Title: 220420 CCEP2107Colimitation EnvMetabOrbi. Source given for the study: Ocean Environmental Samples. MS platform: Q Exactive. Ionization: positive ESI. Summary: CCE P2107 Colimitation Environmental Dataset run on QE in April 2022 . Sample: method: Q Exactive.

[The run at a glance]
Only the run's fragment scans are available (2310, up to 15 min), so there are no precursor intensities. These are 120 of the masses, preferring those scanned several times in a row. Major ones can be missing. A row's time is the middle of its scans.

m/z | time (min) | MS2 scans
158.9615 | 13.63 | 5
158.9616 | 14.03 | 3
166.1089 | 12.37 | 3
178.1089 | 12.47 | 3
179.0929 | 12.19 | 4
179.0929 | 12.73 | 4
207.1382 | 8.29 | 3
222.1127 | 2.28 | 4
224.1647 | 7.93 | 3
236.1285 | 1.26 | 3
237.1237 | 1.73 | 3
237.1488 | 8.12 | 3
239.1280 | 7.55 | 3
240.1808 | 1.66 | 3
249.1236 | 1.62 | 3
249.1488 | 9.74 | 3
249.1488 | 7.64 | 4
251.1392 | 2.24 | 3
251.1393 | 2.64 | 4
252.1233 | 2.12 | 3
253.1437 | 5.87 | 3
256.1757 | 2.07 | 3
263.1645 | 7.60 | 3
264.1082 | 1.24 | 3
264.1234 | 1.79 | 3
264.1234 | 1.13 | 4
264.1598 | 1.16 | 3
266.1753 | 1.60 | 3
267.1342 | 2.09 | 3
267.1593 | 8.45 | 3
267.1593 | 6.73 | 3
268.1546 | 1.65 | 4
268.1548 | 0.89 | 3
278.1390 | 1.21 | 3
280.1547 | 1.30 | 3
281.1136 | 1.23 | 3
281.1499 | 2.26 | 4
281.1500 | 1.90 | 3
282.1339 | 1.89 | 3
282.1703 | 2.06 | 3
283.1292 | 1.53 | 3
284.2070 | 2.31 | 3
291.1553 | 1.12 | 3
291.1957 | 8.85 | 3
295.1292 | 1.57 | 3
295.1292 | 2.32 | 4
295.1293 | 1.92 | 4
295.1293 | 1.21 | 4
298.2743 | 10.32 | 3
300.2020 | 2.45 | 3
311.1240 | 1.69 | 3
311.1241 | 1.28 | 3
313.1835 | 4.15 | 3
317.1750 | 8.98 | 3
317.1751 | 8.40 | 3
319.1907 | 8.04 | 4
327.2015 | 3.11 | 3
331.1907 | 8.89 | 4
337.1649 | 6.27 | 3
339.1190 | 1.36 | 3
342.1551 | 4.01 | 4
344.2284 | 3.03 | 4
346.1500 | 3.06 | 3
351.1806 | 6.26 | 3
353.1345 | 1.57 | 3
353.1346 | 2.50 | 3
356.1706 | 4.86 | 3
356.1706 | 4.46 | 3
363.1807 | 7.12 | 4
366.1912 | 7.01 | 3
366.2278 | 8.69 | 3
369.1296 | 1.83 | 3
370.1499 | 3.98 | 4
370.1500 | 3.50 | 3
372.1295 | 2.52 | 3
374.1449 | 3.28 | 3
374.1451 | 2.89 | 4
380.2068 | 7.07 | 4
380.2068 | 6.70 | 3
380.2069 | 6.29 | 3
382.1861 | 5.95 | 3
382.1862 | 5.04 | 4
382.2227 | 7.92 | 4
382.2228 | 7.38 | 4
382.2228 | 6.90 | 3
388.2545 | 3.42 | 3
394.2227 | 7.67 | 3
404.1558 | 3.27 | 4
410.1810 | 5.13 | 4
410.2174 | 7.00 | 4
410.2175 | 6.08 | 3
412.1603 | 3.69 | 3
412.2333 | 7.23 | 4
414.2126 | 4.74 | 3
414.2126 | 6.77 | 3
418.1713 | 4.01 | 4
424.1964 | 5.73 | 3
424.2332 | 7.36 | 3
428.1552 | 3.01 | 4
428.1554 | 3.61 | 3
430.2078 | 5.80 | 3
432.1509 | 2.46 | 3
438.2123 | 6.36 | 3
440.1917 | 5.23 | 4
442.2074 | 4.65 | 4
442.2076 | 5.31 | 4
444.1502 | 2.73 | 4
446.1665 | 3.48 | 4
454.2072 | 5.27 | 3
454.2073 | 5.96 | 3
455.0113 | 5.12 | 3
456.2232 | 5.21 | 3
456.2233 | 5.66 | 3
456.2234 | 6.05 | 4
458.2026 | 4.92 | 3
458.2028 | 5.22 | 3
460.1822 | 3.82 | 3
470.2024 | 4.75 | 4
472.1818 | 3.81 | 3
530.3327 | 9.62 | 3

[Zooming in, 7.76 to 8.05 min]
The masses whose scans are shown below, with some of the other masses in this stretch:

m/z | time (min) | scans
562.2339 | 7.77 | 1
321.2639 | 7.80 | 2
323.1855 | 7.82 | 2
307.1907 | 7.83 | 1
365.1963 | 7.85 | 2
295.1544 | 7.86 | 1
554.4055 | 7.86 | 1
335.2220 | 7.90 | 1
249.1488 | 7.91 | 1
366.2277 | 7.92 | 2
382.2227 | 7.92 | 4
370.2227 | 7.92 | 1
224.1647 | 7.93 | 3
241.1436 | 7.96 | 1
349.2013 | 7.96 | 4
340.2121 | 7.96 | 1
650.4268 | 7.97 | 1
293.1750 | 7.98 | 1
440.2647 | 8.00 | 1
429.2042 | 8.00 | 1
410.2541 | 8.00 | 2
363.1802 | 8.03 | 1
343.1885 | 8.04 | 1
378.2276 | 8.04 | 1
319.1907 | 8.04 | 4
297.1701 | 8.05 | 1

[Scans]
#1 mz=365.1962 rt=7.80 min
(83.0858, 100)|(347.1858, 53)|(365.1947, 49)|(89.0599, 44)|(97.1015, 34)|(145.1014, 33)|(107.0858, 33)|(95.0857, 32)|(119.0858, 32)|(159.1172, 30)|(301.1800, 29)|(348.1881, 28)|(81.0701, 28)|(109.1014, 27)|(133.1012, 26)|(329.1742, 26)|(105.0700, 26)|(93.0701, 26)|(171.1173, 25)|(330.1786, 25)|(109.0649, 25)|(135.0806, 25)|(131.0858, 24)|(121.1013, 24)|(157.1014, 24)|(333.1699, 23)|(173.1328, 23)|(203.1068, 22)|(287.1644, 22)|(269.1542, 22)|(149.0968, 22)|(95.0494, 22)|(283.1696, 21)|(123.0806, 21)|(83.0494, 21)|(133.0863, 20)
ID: Composition C20H29O6+; not identified further. Confidence 1.00.
Peak assignments: 81.0701 = C6H9+; 83.0494 = C5H7O+; 83.0858 = C6H11+; 89.0599 = C4H9O2+; 93.0701 = C7H9+; 95.0494 = C6H7O+; 95.0857 = C7H11+; 97.1015 = C7H13+; 105.0700 = C8H9+; 107.0858 = C8H11+; 109.0649 = C7H9O+; 109.1014 = C8H13+; 119.0858 = C9H11+; 123.0806 = C8H11O+; 131.0858 = C10H11+; 149.0968 = C10H13O+; 157.1014 = C12H13+; 159.1172 = C12H15+; 171.1173 = C13H15+; 173.1328 = C13H17+; 203.1068 = C13H15O2+; 269.1542 = C18H21O2+; 283.1696 = C19H23O2+; 287.1644 = C18H23O3+ (C2H6O3 lost); 301.1800 = C19H25O3+ (CH2O2 + H2O lost); 329.1742 = C20H25O4+ (2 H2O lost); 333.1699 = C19H25O5+ (CH4O lost); 347.1858 = C20H27O5+ (H2O lost); 365.1947 = precursor

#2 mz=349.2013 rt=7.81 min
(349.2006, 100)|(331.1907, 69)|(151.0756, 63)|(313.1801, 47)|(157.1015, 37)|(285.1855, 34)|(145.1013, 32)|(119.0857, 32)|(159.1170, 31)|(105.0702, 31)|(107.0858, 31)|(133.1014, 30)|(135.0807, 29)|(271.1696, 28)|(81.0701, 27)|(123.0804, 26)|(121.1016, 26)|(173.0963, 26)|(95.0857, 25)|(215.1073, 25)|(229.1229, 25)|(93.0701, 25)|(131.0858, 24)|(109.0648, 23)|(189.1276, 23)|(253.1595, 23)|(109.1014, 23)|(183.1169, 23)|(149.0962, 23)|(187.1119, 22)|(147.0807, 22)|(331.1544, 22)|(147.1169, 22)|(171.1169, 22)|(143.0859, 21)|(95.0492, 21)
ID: Composition C20H29O5+; not identified further. Confidence 1.00.
Peak assignments: 81.0701 = C6H9+; 93.0701 = C7H9+; 95.0492 = C6H7O+; 95.0857 = C7H11+; 105.0702 = C8H9+; 107.0858 = C8H11+; 109.0648 = C7H9O+; 109.1014 = C8H13+; 119.0857 = C9H11+; 123.0804 = C8H11O+; 131.0858 = C10H11+; 143.0859 = C11H11+; 147.0807 = C10H11O+; 147.1169 = C11H15+; 149.0962 = C10H13O+; 151.0756 = C9H11O2+; 157.1015 = C12H13+; 159.1170 = C12H15+; 171.1169 = C13H15+; 173.0963 = C12H13O+; 183.1169 = C14H15+; 187.1119 = C13H15O+; 189.1276 = C13H17O+; 215.1073 = C14H15O2+; 229.1229 = C15H17O2+; 253.1595 = C18H21O+; 271.1696 = C18H23O2+ (C2H6O3 lost); 285.1855 = C19H25O2+ (CH2O2 + H2O lost); 313.1801 = C20H25O3+ (2 H2O lost); 331.1907 = C20H27O4+ (H2O lost); 349.2006 = precursor

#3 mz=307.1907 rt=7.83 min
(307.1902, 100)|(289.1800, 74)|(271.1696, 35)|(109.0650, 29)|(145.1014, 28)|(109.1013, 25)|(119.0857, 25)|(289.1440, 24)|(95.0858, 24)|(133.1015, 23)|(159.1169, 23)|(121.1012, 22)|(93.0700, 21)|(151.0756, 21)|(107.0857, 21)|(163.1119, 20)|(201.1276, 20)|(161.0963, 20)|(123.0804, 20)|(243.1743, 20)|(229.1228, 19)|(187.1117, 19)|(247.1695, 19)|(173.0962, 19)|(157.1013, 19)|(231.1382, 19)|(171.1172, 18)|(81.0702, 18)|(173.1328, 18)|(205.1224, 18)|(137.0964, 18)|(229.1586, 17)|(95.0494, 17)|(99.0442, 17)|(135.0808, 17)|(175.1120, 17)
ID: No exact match. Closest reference: parthenolide, C=C1C(=O)OC2C1CCC(C)=CCCC1(C)OC21 ([M+H]+ 249.1485), shifted by +58.0419 (+C3H6O). 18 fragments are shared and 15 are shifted. Ion C18H27O4+, neutral C18H26O4. The scaffold is a hypothesis.
Peak assignments: 81.0702 = C6H9+; 93.0700 = C7H9+; 95.0858 = C7H11+; 107.0857 = C8H11+; 109.0650 = C7H9O+; 109.1013 = C8H13+; 119.0857 = C9H11+; 123.0804 = C8H11O+; 137.0964 = C9H13O+; 151.0756 = C9H11O2+; 157.1013 = C12H13+; 159.1169 = C12H15+; 161.0963 = C11H13O+; 163.1119 = C11H15O+; 171.1172 = C13H15+; 173.0962 = C12H13O+; 175.1120 = C12H15O+; 187.1117 = C13H15O+; 201.1276 = C14H17O+; 205.1224 = C13H17O2+; 229.1228 = C15H17O2+; 229.1586 = C16H21O+ (C2H6O3 lost); 231.1382 = C15H19O2+ (C3H8O2 lost); 243.1743 = C17H23O+ (CH2O2 + H2O lost); 247.1695 = C16H23O2+ (C2H4O2 lost); 271.1696 = C18H23O2+ (2 H2O lost); 289.1800 = C18H25O3+ (H2O lost); 307.1902 = precursor

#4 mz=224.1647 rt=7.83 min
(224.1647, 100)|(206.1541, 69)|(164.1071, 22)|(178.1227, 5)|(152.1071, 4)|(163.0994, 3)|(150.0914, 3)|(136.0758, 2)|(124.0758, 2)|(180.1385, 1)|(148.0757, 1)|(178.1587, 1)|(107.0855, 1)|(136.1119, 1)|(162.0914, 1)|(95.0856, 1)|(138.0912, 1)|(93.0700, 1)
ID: Likely formula C13H21NO2 ([M+H]+, ion C13H22NO2+). Confidence 0.86.
Peak assignments: 150.0914 = C9H12NO+ (C4H10O lost); 152.1071 = C9H14NO+ (C4H8O lost); 164.1071 = C10H14NO+ (C3H8O lost); 178.1227 = C11H16NO+ (C2H6O lost); 206.1541 = C13H20NO+ (H2O lost); 224.1647 = precursor

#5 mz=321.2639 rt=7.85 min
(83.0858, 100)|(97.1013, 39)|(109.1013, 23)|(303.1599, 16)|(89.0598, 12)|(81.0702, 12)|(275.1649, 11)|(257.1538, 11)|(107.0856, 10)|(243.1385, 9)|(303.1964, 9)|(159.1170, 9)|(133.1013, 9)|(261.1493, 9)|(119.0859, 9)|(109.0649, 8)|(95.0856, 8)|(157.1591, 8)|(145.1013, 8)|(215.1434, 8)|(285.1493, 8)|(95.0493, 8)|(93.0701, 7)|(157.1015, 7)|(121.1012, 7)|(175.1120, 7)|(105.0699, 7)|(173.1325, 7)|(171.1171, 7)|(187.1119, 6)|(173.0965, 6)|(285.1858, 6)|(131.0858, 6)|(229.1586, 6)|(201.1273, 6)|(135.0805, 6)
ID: Likely formula C17H36O5 ([M+H]+, ion C17H37O5+). Confidence 0.95.
Peak assignments: 81.0702 = C6H9+; 83.0858 = C6H11+; 93.0701 = C7H9+; 95.0493 = C6H7O+; 95.0856 = C7H11+; 97.1013 = C7H13+; 105.0699 = C8H9+; 107.0856 = C8H11+; 109.0649 = C7H9O+; 109.1013 = C8H13+; 119.0859 = C9H11+; 131.0858 = C10H11+; 157.1591 = C10H21O+; 159.1170 = C12H15+; 173.1325 = C13H17+

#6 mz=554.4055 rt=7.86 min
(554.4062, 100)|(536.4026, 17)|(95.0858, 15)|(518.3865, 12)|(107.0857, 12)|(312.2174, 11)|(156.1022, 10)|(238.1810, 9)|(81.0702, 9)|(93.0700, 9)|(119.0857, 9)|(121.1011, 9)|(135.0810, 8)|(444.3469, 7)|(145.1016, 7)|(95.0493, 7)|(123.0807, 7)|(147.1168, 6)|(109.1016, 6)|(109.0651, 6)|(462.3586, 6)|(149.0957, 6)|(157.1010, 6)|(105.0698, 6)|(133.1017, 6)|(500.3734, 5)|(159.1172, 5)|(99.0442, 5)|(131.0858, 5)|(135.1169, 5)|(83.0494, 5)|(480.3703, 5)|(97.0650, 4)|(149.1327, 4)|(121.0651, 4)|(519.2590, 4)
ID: Composition C31H56NO7+; not identified further. Confidence 0.91.
Peak assignments: 81.0702 = C6H9+; 83.0494 = C5H7O+; 93.0700 = C7H9+; 95.0493 = C6H7O+; 95.0858 = C7H11+; 97.0650 = C6H9O+; 99.0442 = C5H7O2+; 105.0698 = C8H9+; 107.0857 = C8H11+; 109.0651 = C7H9O+; 109.1016 = C8H13+; 119.0857 = C9H11+; 121.0651 = C8H9O+; 123.0807 = C8H11O+; 131.0858 = C10H11+; 135.1169 = C10H15+; 147.1168 = C11H15+; 149.0957 = C10H13O+; 149.1327 = C11H17+; 156.1022 = C8H14NO2+; 157.1010 = C12H13+; 159.1172 = C12H15+; 238.1810 = C14H24NO2+; 312.2174 = C17H30NO4+; 444.3469 = C28H46NO3+; 462.3586 = C28H48NO4+ (C3H8O3 lost); 480.3703 = C28H50NO5+ (C3H6O2 lost); 500.3734 = C31H50NO4+ (3 H2O lost); 518.3865 = C31H52NO5+ (2 H2O lost); 554.4062 = precursor

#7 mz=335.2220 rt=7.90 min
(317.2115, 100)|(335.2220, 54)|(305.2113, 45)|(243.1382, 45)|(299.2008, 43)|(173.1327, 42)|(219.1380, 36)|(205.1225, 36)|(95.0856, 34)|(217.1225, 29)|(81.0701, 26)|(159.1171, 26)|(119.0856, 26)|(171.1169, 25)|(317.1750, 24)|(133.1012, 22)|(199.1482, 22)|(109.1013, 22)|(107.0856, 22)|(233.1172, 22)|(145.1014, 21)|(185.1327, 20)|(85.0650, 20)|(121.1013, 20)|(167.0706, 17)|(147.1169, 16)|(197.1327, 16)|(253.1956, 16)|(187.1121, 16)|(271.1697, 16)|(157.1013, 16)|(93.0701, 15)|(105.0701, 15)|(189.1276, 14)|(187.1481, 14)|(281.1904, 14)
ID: Composition C20H31O4+; not identified further. Confidence 1.00.
Peak assignments: 81.0701 = C6H9+; 85.0650 = C5H9O+; 93.0701 = C7H9+; 95.0856 = C7H11+; 105.0701 = C8H9+; 107.0856 = C8H11+; 109.1013 = C8H13+; 119.0856 = C9H11+; 147.1169 = C11H15+; 157.1013 = C12H13+; 159.1171 = C12H15+; 167.0706 = C9H11O3+; 171.1169 = C13H15+; 173.1327 = C13H17+; 185.1327 = C14H17+; 187.1121 = C13H15O+; 187.1481 = C14H19+; 189.1276 = C13H17O+; 199.1482 = C15H19+; 205.1225 = C13H17O2+; 217.1225 = C14H17O2+; 219.1380 = C14H19O2+; 233.1172 = C14H17O3+; 253.1956 = C19H25+; 271.1697 = C18H23O2+; 281.1904 = C20H25O+ (3 H2O lost); 299.2008 = C20H27O2+ (2 H2O lost); 305.2113 = C19H29O3+ (CH2O lost); 317.2115 = C20H29O3+ (H2O lost); 335.2220 = precursor

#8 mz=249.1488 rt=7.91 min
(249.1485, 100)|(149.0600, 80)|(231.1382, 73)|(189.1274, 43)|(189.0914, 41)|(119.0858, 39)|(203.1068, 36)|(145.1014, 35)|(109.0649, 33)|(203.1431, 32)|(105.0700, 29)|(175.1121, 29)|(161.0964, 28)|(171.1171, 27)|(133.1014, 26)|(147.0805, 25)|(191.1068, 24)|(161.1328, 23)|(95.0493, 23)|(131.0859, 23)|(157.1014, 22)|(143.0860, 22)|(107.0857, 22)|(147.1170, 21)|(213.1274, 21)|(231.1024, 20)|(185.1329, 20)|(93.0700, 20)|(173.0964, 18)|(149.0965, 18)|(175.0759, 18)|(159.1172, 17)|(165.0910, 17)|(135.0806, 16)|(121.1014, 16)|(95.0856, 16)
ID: Composition C15H21O3+; not identified further. Confidence 1.00. Class: Prenol lipids.
Peak assignments: 93.0700 = C7H9+; 95.0493 = C6H7O+; 95.0856 = C7H11+; 105.0700 = C8H9+; 107.0857 = C8H11+; 109.0649 = C7H9O+; 119.0858 = C9H11+; 131.0859 = C10H11+; 143.0860 = C11H11+; 147.0805 = C10H11O+; 147.1170 = C11H15+; 149.0600 = C9H9O2+; 149.0965 = C10H13O+; 157.1014 = C12H13+ (C3H8O3 lost); 159.1172 = C12H15+ (C3H6O3 lost); 161.0964 = C11H13O+ (C4H8O2 lost); 161.1328 = C12H17+ (C3H4O3 lost); 165.0910 = C10H13O2+ (C5H8O lost); 171.1171 = C13H15+ (C2H6O3 lost); 173.0964 = C12H13O+ (C3H8O2 lost); 175.0759 = C11H11O2+ (C4H10O lost); 175.1121 = C12H15O+ (C3H6O2 lost); 185.1329 = C14H17+ (CH2O2 + H2O lost); 189.0914 = C12H13O2+ (C3H8O lost); 189.1274 = C13H17O+ (C2H4O2 lost); 191.1068 = C12H15O2+ (C3H6O lost); 203.1068 = C13H15O2+ (C2H6O lost); 203.1431 = C14H19O+ (CH2O2 lost); 213.1274 = C15H17O+ (2 H2O lost); 231.1382 = C15H19O2+ (H2O lost); 249.1485 = precursor

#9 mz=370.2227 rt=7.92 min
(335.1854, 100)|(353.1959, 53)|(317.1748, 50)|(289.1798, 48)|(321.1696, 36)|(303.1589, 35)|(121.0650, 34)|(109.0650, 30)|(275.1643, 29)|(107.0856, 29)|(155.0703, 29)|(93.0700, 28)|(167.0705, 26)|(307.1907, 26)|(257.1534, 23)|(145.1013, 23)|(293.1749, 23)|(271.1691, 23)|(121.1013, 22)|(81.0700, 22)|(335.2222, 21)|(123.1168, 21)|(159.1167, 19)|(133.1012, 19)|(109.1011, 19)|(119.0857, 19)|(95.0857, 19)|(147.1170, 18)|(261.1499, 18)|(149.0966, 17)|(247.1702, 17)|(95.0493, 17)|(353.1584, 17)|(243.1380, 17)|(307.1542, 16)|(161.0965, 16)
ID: Likely formula C19H28O6 ([M+NH4]+, ion C19H32NO6+). Confidence 0.97.
Peak assignments: 81.0700 = C6H9+; 93.0700 = C7H9+; 95.0493 = C6H7O+; 95.0857 = C7H11+; 107.0856 = C8H11+; 109.0650 = C7H9O+; 109.1011 = C8H13+; 119.0857 = C9H11+; 121.0650 = C8H9O+; 123.1168 = C9H15+; 147.1170 = C11H15+; 149.0966 = C10H13O+; 155.0703 = C8H11O3+; 159.1167 = C12H15+; 161.0965 = C11H13O+; 167.0705 = C9H11O3+; 243.1380 = C16H19O2+; 247.1702 = C16H23O2+; 257.1534 = C17H21O2+; 271.1691 = C18H23O2+; 275.1643 = C17H23O3+; 289.1798 = C18H25O3+; 293.1749 = C17H25O4+ (C2H7NO2 lost); 303.1589 = C18H23O4+; 307.1542 = C17H23O5+; 307.1907 = C18H27O4+ (CH5NO2 lost); 317.1748 = C19H25O4+ (2 H2O + NH3 lost); 321.1696 = C18H25O5+; 335.1854 = C19H27O5+ (H2O + NH3 lost); 353.1959 = C19H29O6+ (NH3 lost)

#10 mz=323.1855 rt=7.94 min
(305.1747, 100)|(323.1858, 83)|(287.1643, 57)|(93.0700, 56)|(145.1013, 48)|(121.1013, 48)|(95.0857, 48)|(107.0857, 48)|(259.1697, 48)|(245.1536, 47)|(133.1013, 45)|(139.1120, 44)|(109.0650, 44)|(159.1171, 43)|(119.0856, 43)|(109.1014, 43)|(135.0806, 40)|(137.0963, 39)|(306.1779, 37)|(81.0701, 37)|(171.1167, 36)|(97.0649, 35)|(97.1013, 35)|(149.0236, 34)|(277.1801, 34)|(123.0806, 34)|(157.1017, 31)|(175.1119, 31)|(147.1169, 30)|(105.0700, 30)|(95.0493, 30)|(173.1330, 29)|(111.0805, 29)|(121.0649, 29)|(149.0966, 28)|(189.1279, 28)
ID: Composition C18H27O5+; not identified further. Confidence 0.99.
Peak assignments: 81.0701 = C6H9+; 93.0700 = C7H9+; 95.0493 = C6H7O+; 95.0857 = C7H11+; 97.0649 = C6H9O+; 97.1013 = C7H13+; 105.0700 = C8H9+; 107.0857 = C8H11+; 109.0650 = C7H9O+; 109.1014 = C8H13+; 111.0805 = C7H11O+; 119.0856 = C9H11+; 121.0649 = C8H9O+; 123.0806 = C8H11O+; 137.0963 = C9H13O+; 139.1120 = C9H15O+; 147.1169 = C11H15+; 149.0236 = C8H5O3+; 149.0966 = C10H13O+; 157.1017 = C12H13+; 159.1171 = C12H15+; 171.1167 = C13H15+; 173.1330 = C13H17+; 175.1119 = C12H15O+; 189.1279 = C13H17O+; 245.1536 = C16H21O2+ (C2H6O3 lost); 259.1697 = C17H23O2+ (CH2O2 + H2O lost); 277.1801 = C17H25O3+ (CH2O2 lost); 287.1643 = C18H23O3+ (2 H2O lost); 305.1747 = C18H25O4+ (H2O lost); 323.1858 = precursor

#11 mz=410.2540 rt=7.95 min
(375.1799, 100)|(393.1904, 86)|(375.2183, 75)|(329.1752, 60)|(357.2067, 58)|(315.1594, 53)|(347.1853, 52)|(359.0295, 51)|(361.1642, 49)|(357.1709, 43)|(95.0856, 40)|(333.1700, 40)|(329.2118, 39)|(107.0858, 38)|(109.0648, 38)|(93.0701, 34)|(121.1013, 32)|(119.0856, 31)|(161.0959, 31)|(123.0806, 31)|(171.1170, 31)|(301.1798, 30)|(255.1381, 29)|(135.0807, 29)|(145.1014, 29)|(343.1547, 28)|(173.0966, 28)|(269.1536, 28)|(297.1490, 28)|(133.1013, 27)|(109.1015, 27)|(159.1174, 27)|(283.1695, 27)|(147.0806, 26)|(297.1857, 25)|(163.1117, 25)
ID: Likely formula C22H32O6 ([M+NH4]+, ion C22H36NO6+). Confidence 0.97.
Peak assignments: 93.0701 = C7H9+; 95.0856 = C7H11+; 107.0858 = C8H11+; 109.0648 = C7H9O+; 109.1015 = C8H13+; 119.0856 = C9H11+; 123.0806 = C8H11O+; 147.0806 = C10H11O+; 159.1174 = C12H15+; 161.0959 = C11H13O+; 163.1117 = C11H15O+; 171.1170 = C13H15+; 173.0966 = C12H13O+; 283.1695 = C19H23O2+; 297.1490 = C19H21O3+; 297.1857 = C20H25O2+; 301.1798 = C19H25O3+; 315.1594 = C19H23O4+; 329.1752 = C20H25O4+; 329.2118 = C21H29O3+; 333.1700 = C19H25O5+; 347.1853 = C20H27O5+; 357.2067 = C22H29O4+ (2 H2O + NH3 lost); 375.2183 = C22H31O5+ (H2O + NH3 lost)

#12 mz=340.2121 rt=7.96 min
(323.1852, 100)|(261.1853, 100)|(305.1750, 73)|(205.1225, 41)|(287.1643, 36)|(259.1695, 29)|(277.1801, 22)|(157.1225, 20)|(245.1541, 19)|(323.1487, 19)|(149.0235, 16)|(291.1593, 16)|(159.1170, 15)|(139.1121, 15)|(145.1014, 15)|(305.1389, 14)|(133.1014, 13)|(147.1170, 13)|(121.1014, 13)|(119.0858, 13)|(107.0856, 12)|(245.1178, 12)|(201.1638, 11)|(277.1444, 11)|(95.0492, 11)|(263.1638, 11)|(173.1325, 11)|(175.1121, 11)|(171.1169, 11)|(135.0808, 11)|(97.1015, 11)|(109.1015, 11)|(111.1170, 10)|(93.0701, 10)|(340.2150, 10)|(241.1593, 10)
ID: Likely formula C18H26O5 ([M+NH4]+, ion C18H30NO5+). Confidence 0.97.
Peak assignments: 93.0701 = C7H9+; 95.0492 = C6H7O+; 97.1015 = C7H13+; 107.0856 = C8H11+; 109.1015 = C8H13+; 111.1170 = C8H15+; 119.0858 = C9H11+; 139.1121 = C9H15O+; 147.1170 = C11H15+; 149.0235 = C8H5O3+; 157.1225 = C9H17O2+; 159.1170 = C12H15+; 171.1169 = C13H15+; 173.1325 = C13H17+; 175.1121 = C12H15O+; 201.1638 = C15H21+; 205.1225 = C13H17O2+; 241.1593 = C17H21O+; 245.1178 = C15H17O3+; 245.1541 = C16H21O2+; 259.1695 = C17H23O2+; 261.1853 = C17H25O2+ (CH5NO3 lost); 263.1638 = C16H23O3+ (C2H7NO2 lost); 277.1444 = C16H21O4+; 277.1801 = C17H25O3+ (CH5NO2 lost); 287.1643 = C18H23O3+ (2 H2O + NH3 lost); 291.1593 = C17H23O4+; 305.1750 = C18H25O4+ (H2O + NH3 lost); 323.1852 = C18H27O5+ (NH3 lost); 340.2150 = precursor

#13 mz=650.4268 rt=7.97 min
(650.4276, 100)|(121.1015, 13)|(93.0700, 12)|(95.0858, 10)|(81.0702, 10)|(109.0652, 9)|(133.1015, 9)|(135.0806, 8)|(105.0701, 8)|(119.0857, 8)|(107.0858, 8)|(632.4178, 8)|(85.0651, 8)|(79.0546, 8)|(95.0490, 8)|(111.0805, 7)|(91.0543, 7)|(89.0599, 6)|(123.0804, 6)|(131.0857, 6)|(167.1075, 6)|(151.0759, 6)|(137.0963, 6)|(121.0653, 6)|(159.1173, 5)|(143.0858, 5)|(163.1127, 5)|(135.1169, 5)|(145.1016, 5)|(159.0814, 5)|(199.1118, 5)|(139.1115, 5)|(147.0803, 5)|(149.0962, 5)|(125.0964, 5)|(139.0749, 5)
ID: Composition C36H60NO9+; not identified further. A better scan would help confirm this. Confidence 0.92.
Peak assignments: 79.0546 = C6H7+; 81.0702 = C6H9+; 85.0651 = C5H9O+; 91.0543 = C7H7+; 93.0700 = C7H9+; 95.0490 = C6H7O+; 95.0858 = C7H11+; 105.0701 = C8H9+; 107.0858 = C8H11+; 109.0652 = C7H9O+; 111.0805 = C7H11O+; 119.0857 = C9H11+; 121.0653 = C8H9O+; 123.0804 = C8H11O+; 125.0964 = C8H13O+; 131.0857 = C10H11+; 135.1169 = C10H15+; 137.0963 = C9H13O+; 139.0749 = C8H11O2+; 139.1115 = C9H15O+; 143.0858 = C11H11+; 147.0803 = C10H11O+; 149.0962 = C10H13O+; 151.0759 = C9H11O2+; 159.0814 = C11H11O+; 159.1173 = C12H15+; 163.1127 = C11H15O+; 167.1075 = C10H15O2+; 199.1118 = C14H15O+; 632.4178 = C36H58NO8+ (H2O lost); 650.4276 = precursor

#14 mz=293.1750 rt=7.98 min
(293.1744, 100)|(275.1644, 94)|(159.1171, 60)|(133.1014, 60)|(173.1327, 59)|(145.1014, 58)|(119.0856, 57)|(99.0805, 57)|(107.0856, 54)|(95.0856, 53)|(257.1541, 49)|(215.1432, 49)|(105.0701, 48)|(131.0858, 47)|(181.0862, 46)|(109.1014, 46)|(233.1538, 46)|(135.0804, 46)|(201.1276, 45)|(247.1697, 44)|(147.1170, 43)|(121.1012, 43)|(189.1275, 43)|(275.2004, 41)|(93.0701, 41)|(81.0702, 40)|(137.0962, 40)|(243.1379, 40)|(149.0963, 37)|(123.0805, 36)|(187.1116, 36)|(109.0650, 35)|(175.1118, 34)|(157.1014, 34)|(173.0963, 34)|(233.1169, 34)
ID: Composition C17H25O4+; not identified further. Confidence 0.99.
Peak assignments: 81.0702 = C6H9+; 93.0701 = C7H9+; 95.0856 = C7H11+; 99.0805 = C6H11O+; 105.0701 = C8H9+; 107.0856 = C8H11+; 109.0650 = C7H9O+; 109.1014 = C8H13+; 119.0856 = C9H11+; 123.0805 = C8H11O+; 131.0858 = C10H11+; 137.0962 = C9H13O+; 147.1170 = C11H15+; 149.0963 = C10H13O+; 157.1014 = C12H13+; 159.1171 = C12H15+; 173.0963 = C12H13O+; 173.1327 = C13H17+; 175.1118 = C12H15O+; 181.0862 = C10H13O3+; 187.1116 = C13H15O+; 189.1275 = C13H17O+; 201.1276 = C14H17O+ (C3H8O3 lost); 215.1432 = C15H19O+ (C2H6O3 lost); 233.1169 = C14H17O3+ (C3H8O lost); 233.1538 = C15H21O2+ (C2H4O2 lost); 243.1379 = C16H19O2+; 247.1697 = C16H23O2+ (CH2O2 lost); 257.1541 = C17H21O2+ (2 H2O lost); 275.1644 = C17H23O3+ (H2O lost); 293.1744 = precursor

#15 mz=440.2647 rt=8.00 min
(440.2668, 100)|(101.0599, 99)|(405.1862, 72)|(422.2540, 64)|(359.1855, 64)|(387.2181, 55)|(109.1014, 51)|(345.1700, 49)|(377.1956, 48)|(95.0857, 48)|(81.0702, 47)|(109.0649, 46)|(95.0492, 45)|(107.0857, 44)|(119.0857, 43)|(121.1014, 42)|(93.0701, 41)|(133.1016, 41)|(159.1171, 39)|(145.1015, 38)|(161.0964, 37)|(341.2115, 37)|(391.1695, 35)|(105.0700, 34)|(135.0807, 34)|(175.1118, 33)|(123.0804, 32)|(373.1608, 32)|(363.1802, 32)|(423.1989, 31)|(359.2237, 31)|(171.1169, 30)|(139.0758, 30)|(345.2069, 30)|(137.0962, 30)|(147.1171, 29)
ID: Ion formula probably C23H38NO7+. Confidence 0.80.
Peak assignments: 81.0702 = C6H9+; 93.0701 = C7H9+; 95.0492 = C6H7O+; 95.0857 = C7H11+; 101.0599 = C5H9O2+; 105.0700 = C8H9+; 107.0857 = C8H11+; 109.0649 = C7H9O+; 109.1014 = C8H13+; 119.0857 = C9H11+; 123.0804 = C8H11O+; 137.0962 = C9H13O+; 139.0758 = C8H11O2+; 147.1171 = C11H15+; 159.1171 = C12H15+; 161.0964 = C11H13O+; 171.1169 = C13H15+; 175.1118 = C12H15O+; 341.2115 = C22H29O3+; 345.1700 = C20H25O5+; 345.2069 = C21H29O4+; 359.1855 = C21H27O5+; 363.1802 = C20H27O6+; 377.1956 = C21H29O6+; 387.2181 = C23H31O5+ (2 H2O + NH3 lost); 422.2540 = C23H36NO6+ (H2O lost); 440.2668 = precursor

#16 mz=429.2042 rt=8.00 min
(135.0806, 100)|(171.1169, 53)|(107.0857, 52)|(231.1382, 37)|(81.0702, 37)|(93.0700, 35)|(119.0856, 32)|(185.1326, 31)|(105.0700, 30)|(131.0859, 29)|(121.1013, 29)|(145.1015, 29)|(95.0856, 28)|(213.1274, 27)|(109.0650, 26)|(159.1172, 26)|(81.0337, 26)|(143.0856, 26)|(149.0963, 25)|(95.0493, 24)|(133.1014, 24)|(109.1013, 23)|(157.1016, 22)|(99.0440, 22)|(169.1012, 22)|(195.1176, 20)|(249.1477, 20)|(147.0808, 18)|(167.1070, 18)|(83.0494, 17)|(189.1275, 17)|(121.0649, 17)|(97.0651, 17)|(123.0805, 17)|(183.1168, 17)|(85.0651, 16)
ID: Tentative formulas, best first: C21H34O7P+ 0.74; C26H30NaO4+ 0.12. Top candidate: [M+H]+ of C21H33O7P. Assuming C21H34O7P+: fragments: 231.1382 C15H19O2+, 213.1274 C15H17O+, 195.1176 C15H15+, 189.1275 C13H17O+, 185.1326 C14H17+, 183.1168 C14H15+, 171.1169 C13H15+, 169.1012 C13H13+, 167.1070 C10H15O2+, 159.1172 C12H15+, 157.1016 C12H13+, 149.0963 C10H13O+, 147.0808 C10H11O+, 143.0856 C11H11+, 131.0859 C10H11+, 123.0805 C8H11O+, 121.0649 C8H9O+, 119.0856 C9H11+, 109.1013 C8H13+, 109.0650 C7H9O+, 107.0857 C8H11+, 105.0700 C8H9+, 99.0440 C5H7O2+, 97.0651 C6H9O+, 95.0856 C7H11+, 95.0493 C6H7O+, 93.0700 C7H9+, 85.0651 C5H9O+, 83.0494 C5H7O+, 81.0702 C6H9+, 81.0337 C5H5O+. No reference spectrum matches.

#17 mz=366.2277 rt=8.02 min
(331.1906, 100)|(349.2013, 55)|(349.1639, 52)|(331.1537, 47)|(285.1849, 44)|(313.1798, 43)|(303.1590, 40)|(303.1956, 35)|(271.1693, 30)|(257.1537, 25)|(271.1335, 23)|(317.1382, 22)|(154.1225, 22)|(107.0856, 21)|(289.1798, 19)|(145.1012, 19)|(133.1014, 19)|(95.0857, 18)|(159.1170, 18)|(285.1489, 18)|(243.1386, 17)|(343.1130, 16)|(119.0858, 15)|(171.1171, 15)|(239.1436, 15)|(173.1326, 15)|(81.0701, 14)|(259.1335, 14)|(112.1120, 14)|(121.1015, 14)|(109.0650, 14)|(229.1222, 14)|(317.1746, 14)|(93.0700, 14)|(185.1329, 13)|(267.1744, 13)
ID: Composition C20H32NO5+; not identified further. Confidence 1.00.
Peak assignments: 81.0701 = C6H9+; 93.0700 = C7H9+; 95.0857 = C7H11+; 107.0856 = C8H11+; 109.0650 = C7H9O+; 119.0858 = C9H11+; 154.1225 = C9H16NO+; 159.1170 = C12H15+; 171.1171 = C13H15+; 173.1326 = C13H17+; 185.1329 = C14H17+; 239.1436 = C17H19O+; 257.1537 = C17H21O2+; 267.1744 = C19H23O+; 271.1335 = C17H19O3+; 271.1693 = C18H23O2+; 285.1489 = C18H21O3+; 285.1849 = C19H25O2+; 289.1798 = C18H25O3+ (C2H7NO2 lost); 303.1590 = C18H23O4+; 303.1956 = C19H27O3+ (CH5NO2 lost); 313.1798 = C20H25O3+ (2 H2O + NH3 lost); 317.1746 = C19H25O4+; 331.1906 = C20H27O4+ (H2O + NH3 lost); 349.2013 = C20H29O5+ (NH3 lost)

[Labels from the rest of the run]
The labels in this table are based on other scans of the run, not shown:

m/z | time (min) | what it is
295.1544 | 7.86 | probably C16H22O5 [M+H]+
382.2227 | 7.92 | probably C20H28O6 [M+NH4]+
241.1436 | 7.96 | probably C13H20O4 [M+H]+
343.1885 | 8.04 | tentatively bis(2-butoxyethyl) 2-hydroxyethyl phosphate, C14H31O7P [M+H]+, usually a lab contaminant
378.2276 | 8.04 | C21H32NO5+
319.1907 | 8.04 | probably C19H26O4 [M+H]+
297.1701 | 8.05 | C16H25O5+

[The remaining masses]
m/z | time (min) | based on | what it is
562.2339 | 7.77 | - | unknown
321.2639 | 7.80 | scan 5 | probably C17H36O5 [M+H]+
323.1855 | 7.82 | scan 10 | C18H27O5+
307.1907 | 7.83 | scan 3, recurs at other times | probably C18H26O4 [M+H]+ (perhaps background, or a peak's tail)
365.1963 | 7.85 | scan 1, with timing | probably [M+H]+ of the molecule that gives 382.2227 (C20H28O6)
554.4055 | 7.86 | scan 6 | C31H56NO7+
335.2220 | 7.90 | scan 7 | C20H31O4+
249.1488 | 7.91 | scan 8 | C15H21O3+
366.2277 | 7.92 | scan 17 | C20H32NO5+
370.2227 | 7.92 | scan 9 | probably C19H28O6 [M+NH4]+
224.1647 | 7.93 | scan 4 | probably C13H21NO2 [M+H]+
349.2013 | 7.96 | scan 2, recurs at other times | C20H29O5+ (perhaps background, or a peak's tail)
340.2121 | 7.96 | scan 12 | probably C18H26O5 [M+NH4]+
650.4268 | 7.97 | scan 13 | probably C36H60NO9+
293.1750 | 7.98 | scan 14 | C17H25O4+
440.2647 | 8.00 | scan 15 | tentatively C23H38NO7+
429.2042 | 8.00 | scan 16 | unknown
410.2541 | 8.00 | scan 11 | probably C22H32O6 [M+NH4]+
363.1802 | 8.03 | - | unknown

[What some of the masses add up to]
- At 7.92 min, 2 masses probably come from one molecule, C20H28O6: 382.2227 [M+NH4]+ and 365.1963 [M+H]+.